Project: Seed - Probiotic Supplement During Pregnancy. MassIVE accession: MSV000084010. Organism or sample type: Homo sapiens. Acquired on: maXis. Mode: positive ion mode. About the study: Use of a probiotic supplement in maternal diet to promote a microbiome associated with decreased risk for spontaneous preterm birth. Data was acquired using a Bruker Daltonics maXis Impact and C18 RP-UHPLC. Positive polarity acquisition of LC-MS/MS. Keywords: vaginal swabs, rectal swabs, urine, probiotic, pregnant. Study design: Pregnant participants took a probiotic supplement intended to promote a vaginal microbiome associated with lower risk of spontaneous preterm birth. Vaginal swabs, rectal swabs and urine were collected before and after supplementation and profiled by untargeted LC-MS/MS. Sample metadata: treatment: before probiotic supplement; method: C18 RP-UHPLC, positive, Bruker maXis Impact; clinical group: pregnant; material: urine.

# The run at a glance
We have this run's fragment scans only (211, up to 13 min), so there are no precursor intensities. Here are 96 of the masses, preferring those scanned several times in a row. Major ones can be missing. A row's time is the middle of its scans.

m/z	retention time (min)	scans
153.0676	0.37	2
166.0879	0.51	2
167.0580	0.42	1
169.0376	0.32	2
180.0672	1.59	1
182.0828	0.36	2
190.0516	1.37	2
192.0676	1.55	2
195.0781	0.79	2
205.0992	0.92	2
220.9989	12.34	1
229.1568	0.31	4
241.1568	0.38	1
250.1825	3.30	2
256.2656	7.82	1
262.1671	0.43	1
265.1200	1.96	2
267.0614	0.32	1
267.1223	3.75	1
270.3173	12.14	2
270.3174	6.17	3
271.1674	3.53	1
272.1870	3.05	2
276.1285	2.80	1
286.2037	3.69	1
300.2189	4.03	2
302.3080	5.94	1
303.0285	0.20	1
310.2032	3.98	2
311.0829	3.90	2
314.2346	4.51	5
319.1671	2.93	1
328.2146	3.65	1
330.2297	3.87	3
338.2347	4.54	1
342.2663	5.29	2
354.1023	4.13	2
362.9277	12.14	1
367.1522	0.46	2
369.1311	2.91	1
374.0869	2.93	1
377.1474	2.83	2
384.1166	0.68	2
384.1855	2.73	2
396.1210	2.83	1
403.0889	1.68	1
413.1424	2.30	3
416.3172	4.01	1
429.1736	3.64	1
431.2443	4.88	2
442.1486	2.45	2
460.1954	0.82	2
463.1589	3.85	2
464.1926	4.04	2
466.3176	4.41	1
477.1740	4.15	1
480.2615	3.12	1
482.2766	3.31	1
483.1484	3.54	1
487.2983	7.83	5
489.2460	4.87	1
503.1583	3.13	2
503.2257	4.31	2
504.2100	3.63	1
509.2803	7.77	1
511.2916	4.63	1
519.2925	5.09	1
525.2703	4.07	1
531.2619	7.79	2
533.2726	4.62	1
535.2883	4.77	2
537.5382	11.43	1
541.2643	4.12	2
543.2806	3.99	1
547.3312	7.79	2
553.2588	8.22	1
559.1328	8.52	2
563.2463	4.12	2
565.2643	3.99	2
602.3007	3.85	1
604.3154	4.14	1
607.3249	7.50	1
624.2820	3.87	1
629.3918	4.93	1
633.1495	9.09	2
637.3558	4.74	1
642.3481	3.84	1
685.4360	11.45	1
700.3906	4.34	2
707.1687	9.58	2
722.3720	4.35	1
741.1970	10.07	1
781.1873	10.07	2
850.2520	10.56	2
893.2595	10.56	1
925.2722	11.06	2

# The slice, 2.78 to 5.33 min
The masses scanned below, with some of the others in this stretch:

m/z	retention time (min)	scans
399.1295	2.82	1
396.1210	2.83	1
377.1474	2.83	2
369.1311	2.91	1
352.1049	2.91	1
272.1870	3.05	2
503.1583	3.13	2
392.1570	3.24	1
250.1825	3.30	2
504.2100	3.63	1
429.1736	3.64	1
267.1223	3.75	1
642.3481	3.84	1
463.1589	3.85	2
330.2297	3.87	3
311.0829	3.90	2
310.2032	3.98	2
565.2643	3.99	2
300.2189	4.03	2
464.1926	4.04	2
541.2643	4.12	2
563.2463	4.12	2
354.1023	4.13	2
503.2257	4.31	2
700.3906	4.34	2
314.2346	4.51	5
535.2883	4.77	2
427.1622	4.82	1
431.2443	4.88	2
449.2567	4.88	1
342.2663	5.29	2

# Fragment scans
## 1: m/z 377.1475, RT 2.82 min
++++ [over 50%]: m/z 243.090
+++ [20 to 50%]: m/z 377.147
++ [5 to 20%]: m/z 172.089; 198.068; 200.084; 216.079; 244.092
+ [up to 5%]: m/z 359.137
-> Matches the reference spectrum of Riboflavin. Formula C17H20N4O6, ion [M+H]+, structure Cc1cc2nc3c(=O)[nH]c(=O)nc-3n(CC(O)C(O)C(O)CO)c2cc1C. Regioisomers cannot be ruled out by MS2. Belongs to Organoheterocyclic compounds > Pteridines and derivatives.
Annotated peaks:
- 172.089 C10H10N3+
- 198.068 C11H8N3O+
- 200.084 C11H10N3O+
- 359.137 C17H19N4O5+ (loss of H2O)
- 377.147 precursor

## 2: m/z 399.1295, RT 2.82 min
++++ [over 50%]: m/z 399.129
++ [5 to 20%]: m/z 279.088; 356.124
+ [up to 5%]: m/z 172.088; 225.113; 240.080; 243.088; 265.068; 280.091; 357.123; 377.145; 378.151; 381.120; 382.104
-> Elutes with scan 1, and the two masses fit one molecule, C17H20N4O6, as [M+H]+ there and [M+Na]+ here. C17H20N4O6, [M+Na]+: Riboflavin or an isomer (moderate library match). Cc1cc2nc3c(=O)[nH]c(=O)nc-3n(CC(O)C(O)C(O)CO)c2cc1C. Belongs to Organoheterocyclic compounds / Pteridines and derivatives.
Annotated peaks:
- 356.124 C16H19N3NaO5+ (loss of HNCO)
- 381.120 C17H18N4NaO5+ (loss of H2O)
- 382.104 C17H17N3NaO6+ (loss of NH3)
- 399.129 precursor

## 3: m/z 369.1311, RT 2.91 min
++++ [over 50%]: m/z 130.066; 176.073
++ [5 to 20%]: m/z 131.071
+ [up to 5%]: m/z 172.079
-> Ion C16H21N2O8+, likely [M+NH4]+ of C16H17NO8; structure open. Estimated probability 0.99.
Annotated peaks:
- 130.066 C9H8N+
- 176.073 C10H10NO2+
Possible structures for C16H17NO8 [M+NH4]+ (probability):
- O=C(O)Cc1cn(C2OC(C(=O)O)C(O)C(O)C2O)c2ccccc12 (in silico): 0.13
- Indolylacetylglucuronide, O=C(Cc1c[nH]c2ccccc12)OC1OC(C(=O)O)C(O)C(O)C1O: 0.05
- none of these: 0.82

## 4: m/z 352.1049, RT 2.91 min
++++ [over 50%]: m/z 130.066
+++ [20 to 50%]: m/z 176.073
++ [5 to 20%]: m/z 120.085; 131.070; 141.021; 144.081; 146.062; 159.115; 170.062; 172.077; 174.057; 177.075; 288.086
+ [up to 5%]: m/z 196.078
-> Elutes with scan 3, and together they fit one molecule, C16H17NO8, as [M+NH4]+ there and [M+H]+ here. So this ion is probably C16H18NO8+.
Annotated peaks:
- 130.066 C9H8N+
- 141.021 C6H5O4+
- 144.081 C10H10N+
- 146.062 C9H8NO+
- 170.062 C11H8NO+
- 172.077 C11H10NO+
- 174.057 C10H8NO2+
- 176.073 C10H10NO2+
- 196.078 C13H10NO+
Possible structures for C16H17NO8 [M+H]+ (probability):
- O=C(O)Cc1cn(C2OC(C(=O)O)C(O)C(O)C2O)c2ccccc12 (in silico): 0.19
- Indolylacetylglucuronide, O=C(Cc1c[nH]c2ccccc12)OC1OC(C(=O)O)C(O)C(O)C1O: 0.04
- none of these: 0.77

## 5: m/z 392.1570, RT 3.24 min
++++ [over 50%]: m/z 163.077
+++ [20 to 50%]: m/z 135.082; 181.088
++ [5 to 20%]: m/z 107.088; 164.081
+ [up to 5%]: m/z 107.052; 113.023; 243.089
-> Ion C16H26NO10+, likely [M+NH4]+ of C16H22O10; structure open. Estimated probability 0.97.
Annotated peaks:
- 107.088 C8H11+
- 113.023 C5H5O3+
- 135.082 C9H11O+
- 163.077 C10H11O2+
- 181.088 C10H13O3+
- 243.089 C11H15O6+
Possible structures for C16H22O10 [M+NH4]+ (probability):
- CC(=CC1C(C(=O)OC2OC(C(=O)O)C(O)C(O)C2O)C1(C)C)C(=O)O: 0.13
- none of these: 0.87

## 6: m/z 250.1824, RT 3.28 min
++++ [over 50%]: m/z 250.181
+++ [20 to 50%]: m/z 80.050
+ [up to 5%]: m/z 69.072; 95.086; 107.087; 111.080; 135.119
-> The ion is C15H24NO2+. Estimated probability 1.00.
Annotated peaks:
- 69.072 C5H9+
- 80.050 C5H6N+
- 95.086 C7H11+
- 107.087 C8H11+
- 111.080 C7H11O+
- 135.119 C10H15+
- 250.181 precursor
Possible structures for C15H24NO2 [M]+ (probability):
- 10-pyridin-1-ium-1-yldecanoic acid, O=C(O)CCCCCCCCC[n+]1ccccc1: 0.24
- none of these: 0.76

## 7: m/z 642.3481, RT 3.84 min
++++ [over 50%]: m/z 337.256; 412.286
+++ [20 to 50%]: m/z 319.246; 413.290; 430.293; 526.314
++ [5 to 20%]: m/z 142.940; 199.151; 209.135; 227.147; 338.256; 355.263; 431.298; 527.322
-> The ion is C32H52NO12+. Estimated probability 0.99. Likely class: Steroids and steroid derivatives.
Annotated peaks:
- 199.151 C15H19+
- 209.135 C16H17+
- 227.147 C16H19O+
- 319.246 C24H31+
- 337.256 C24H33O+
- 338.256 C16H36NO6+
- 527.322 C28H47O9+

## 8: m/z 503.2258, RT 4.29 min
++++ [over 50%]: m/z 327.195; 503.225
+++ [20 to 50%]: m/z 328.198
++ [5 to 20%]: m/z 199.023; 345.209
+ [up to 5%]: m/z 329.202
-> Ion C25H36NaO9+, likely [M+Na]+ of C25H36O9; structure open. Estimated probability 0.91.
Annotated peaks:
- 199.023 C6H8NaO6+
- 327.195 C19H28NaO3+
- 503.225 precursor
Possible structures for C25H36O9 [M+Na]+ (probability):
- 11-Oxo-androsterone glucuronide, CC12CC(=O)C3C(CCC4CC(OC5OC(C(=O)O)C(O)C(O)C5O)CCC43C)C1CCC2=O: 0.22
- none of these: 0.78

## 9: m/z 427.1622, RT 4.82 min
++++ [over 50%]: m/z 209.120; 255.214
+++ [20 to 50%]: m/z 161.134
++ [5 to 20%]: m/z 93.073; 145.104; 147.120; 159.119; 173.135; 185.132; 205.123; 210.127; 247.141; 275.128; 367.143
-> The ion is C20H27O10+. Estimated probability 0.94.
Annotated peaks:
- 147.120 C11H15+
- 159.119 C12H15+
- 161.134 C12H17+
- 173.135 C13H17+
- 205.123 C13H17O2+
- 209.120 C12H17O3+
- 275.128 C16H19O4+
- 367.143 C18H23O8+ (loss of C2H4O2)

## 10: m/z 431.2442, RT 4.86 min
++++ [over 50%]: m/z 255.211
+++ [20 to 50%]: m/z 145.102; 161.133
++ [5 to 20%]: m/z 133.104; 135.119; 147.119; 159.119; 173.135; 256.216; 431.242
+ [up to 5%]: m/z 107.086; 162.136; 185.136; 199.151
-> The ion is C25H35O6+. Estimated probability 0.98. Likely class: Steroids and steroid derivatives.
Annotated peaks:
- 107.086 C8H11+
- 133.104 C10H13+
- 135.119 C10H15+
- 145.102 C11H13+
- 147.119 C11H15+
- 159.119 C12H15+
- 161.133 C12H17+
- 173.135 C13H17+
- 199.151 C15H19+
- 255.211 C19H27+
- 431.242 precursor

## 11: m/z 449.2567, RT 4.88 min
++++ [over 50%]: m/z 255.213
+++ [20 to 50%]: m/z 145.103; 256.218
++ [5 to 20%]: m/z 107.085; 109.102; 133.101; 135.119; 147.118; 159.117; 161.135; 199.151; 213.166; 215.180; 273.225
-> Tentatively Androsterone glucuronide, CC12CCC3C(CCC4CC(OC5OC(C(=O)O)C(O)C(O)C5O)CCC43C)C1CCC2=O or a related isomer (C25H38O8, [M+H-H2O]+). Estimated probability 0.57. Likely class: Steroids and steroid derivatives.
Annotated peaks:
- 107.085 C8H11+
- 109.102 C8H13+
- 135.119 C10H15+
- 145.103 C11H13+
- 147.118 C11H15+
- 159.117 C12H15+
- 161.135 C12H17+
- 199.151 C15H19+
- 213.166 C16H21+
- 215.180 C16H23+
- 255.213 C19H27+
- 273.225 C19H29O+

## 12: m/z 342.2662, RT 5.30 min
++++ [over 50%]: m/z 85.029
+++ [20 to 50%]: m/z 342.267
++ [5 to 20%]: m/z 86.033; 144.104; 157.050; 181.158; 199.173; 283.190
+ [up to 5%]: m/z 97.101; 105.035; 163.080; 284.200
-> The ion is C19H36NO4+. Estimated probability 1.00. Likely class: Fatty Acyls.
Annotated peaks:
- 85.029 C4H5O2+
- 144.104 C7H14NO2+
- 157.050 C7H9O4+
- 199.173 C12H23O2+
- 342.267 precursor

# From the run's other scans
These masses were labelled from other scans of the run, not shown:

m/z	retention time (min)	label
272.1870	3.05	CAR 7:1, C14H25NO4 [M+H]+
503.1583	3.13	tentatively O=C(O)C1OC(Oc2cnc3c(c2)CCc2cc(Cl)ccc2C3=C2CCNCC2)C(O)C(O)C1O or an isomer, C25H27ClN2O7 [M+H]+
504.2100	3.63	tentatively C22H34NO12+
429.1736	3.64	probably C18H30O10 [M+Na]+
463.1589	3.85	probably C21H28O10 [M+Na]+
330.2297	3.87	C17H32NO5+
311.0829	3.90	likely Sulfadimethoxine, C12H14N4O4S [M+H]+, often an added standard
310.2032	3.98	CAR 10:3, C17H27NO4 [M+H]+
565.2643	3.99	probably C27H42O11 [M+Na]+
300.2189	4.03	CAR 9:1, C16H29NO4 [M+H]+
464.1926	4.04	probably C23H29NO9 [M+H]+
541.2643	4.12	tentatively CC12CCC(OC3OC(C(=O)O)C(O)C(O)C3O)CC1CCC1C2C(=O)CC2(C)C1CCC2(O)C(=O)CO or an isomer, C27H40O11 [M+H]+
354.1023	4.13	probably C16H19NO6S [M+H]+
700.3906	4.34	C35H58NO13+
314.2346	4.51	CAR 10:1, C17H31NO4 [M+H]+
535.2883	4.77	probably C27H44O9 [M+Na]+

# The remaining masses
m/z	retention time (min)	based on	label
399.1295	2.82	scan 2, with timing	probably [M+Na]+ of the molecule that gives 377.1474 (putatively Riboflavin)
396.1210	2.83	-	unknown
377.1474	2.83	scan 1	putatively Riboflavin, C17H20N4O6 [M+H]+
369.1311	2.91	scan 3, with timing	probably [M+NH4]+ of the molecule that gives 352.1049 (C16H17NO8)
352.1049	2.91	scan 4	probably C16H17NO8 [M+H]+
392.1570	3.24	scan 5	probably C16H22O10 [M+NH4]+
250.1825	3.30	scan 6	C15H24NO2+
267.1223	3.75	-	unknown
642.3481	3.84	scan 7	C32H52NO12+
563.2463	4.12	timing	probably [M+Na]+ of the molecule that gives 541.2643 (C27H40O11)
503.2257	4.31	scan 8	probably C25H36O9 [M+Na]+
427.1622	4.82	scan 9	C20H27O10+
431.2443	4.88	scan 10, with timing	probably [M+H-2H2O]+ of the molecule that gives 449.2567 (tentatively Androsterone glucuronide or an isomer)
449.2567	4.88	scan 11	tentatively Androsterone glucuronide or an isomer, C25H38O8 [M+H-H2O]+
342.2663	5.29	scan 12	C19H36NO4+

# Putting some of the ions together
- At 2.83 min, 2 masses probably come from one molecule, putatively Riboflavin (C17H20N4O6): 377.1474 [M+H]+ and 399.1295 [M+Na]+.
- At 2.91 min, 2 masses probably come from one molecule, C16H17NO8: 352.1049 [M+H]+ and 369.1311 [M+NH4]+.
- At 4.12 min, 2 masses probably come from one molecule, tentatively CC12CCC(OC3OC(C(=O)O)C(O)C(O)C3O)CC1CCC1C2C(=O)CC2(C)C1CCC2(O)C(=O)CO or an isomer (C27H40O11): 541.2643 [M+H]+ and 563.2463 [M+Na]+.
- At 4.88 min, 2 masses probably come from one molecule, tentatively Androsterone glucuronide or an isomer (C25H38O8): 449.2567 [M+H-H2O]+ and 431.2443 [M+H-2H2O]+.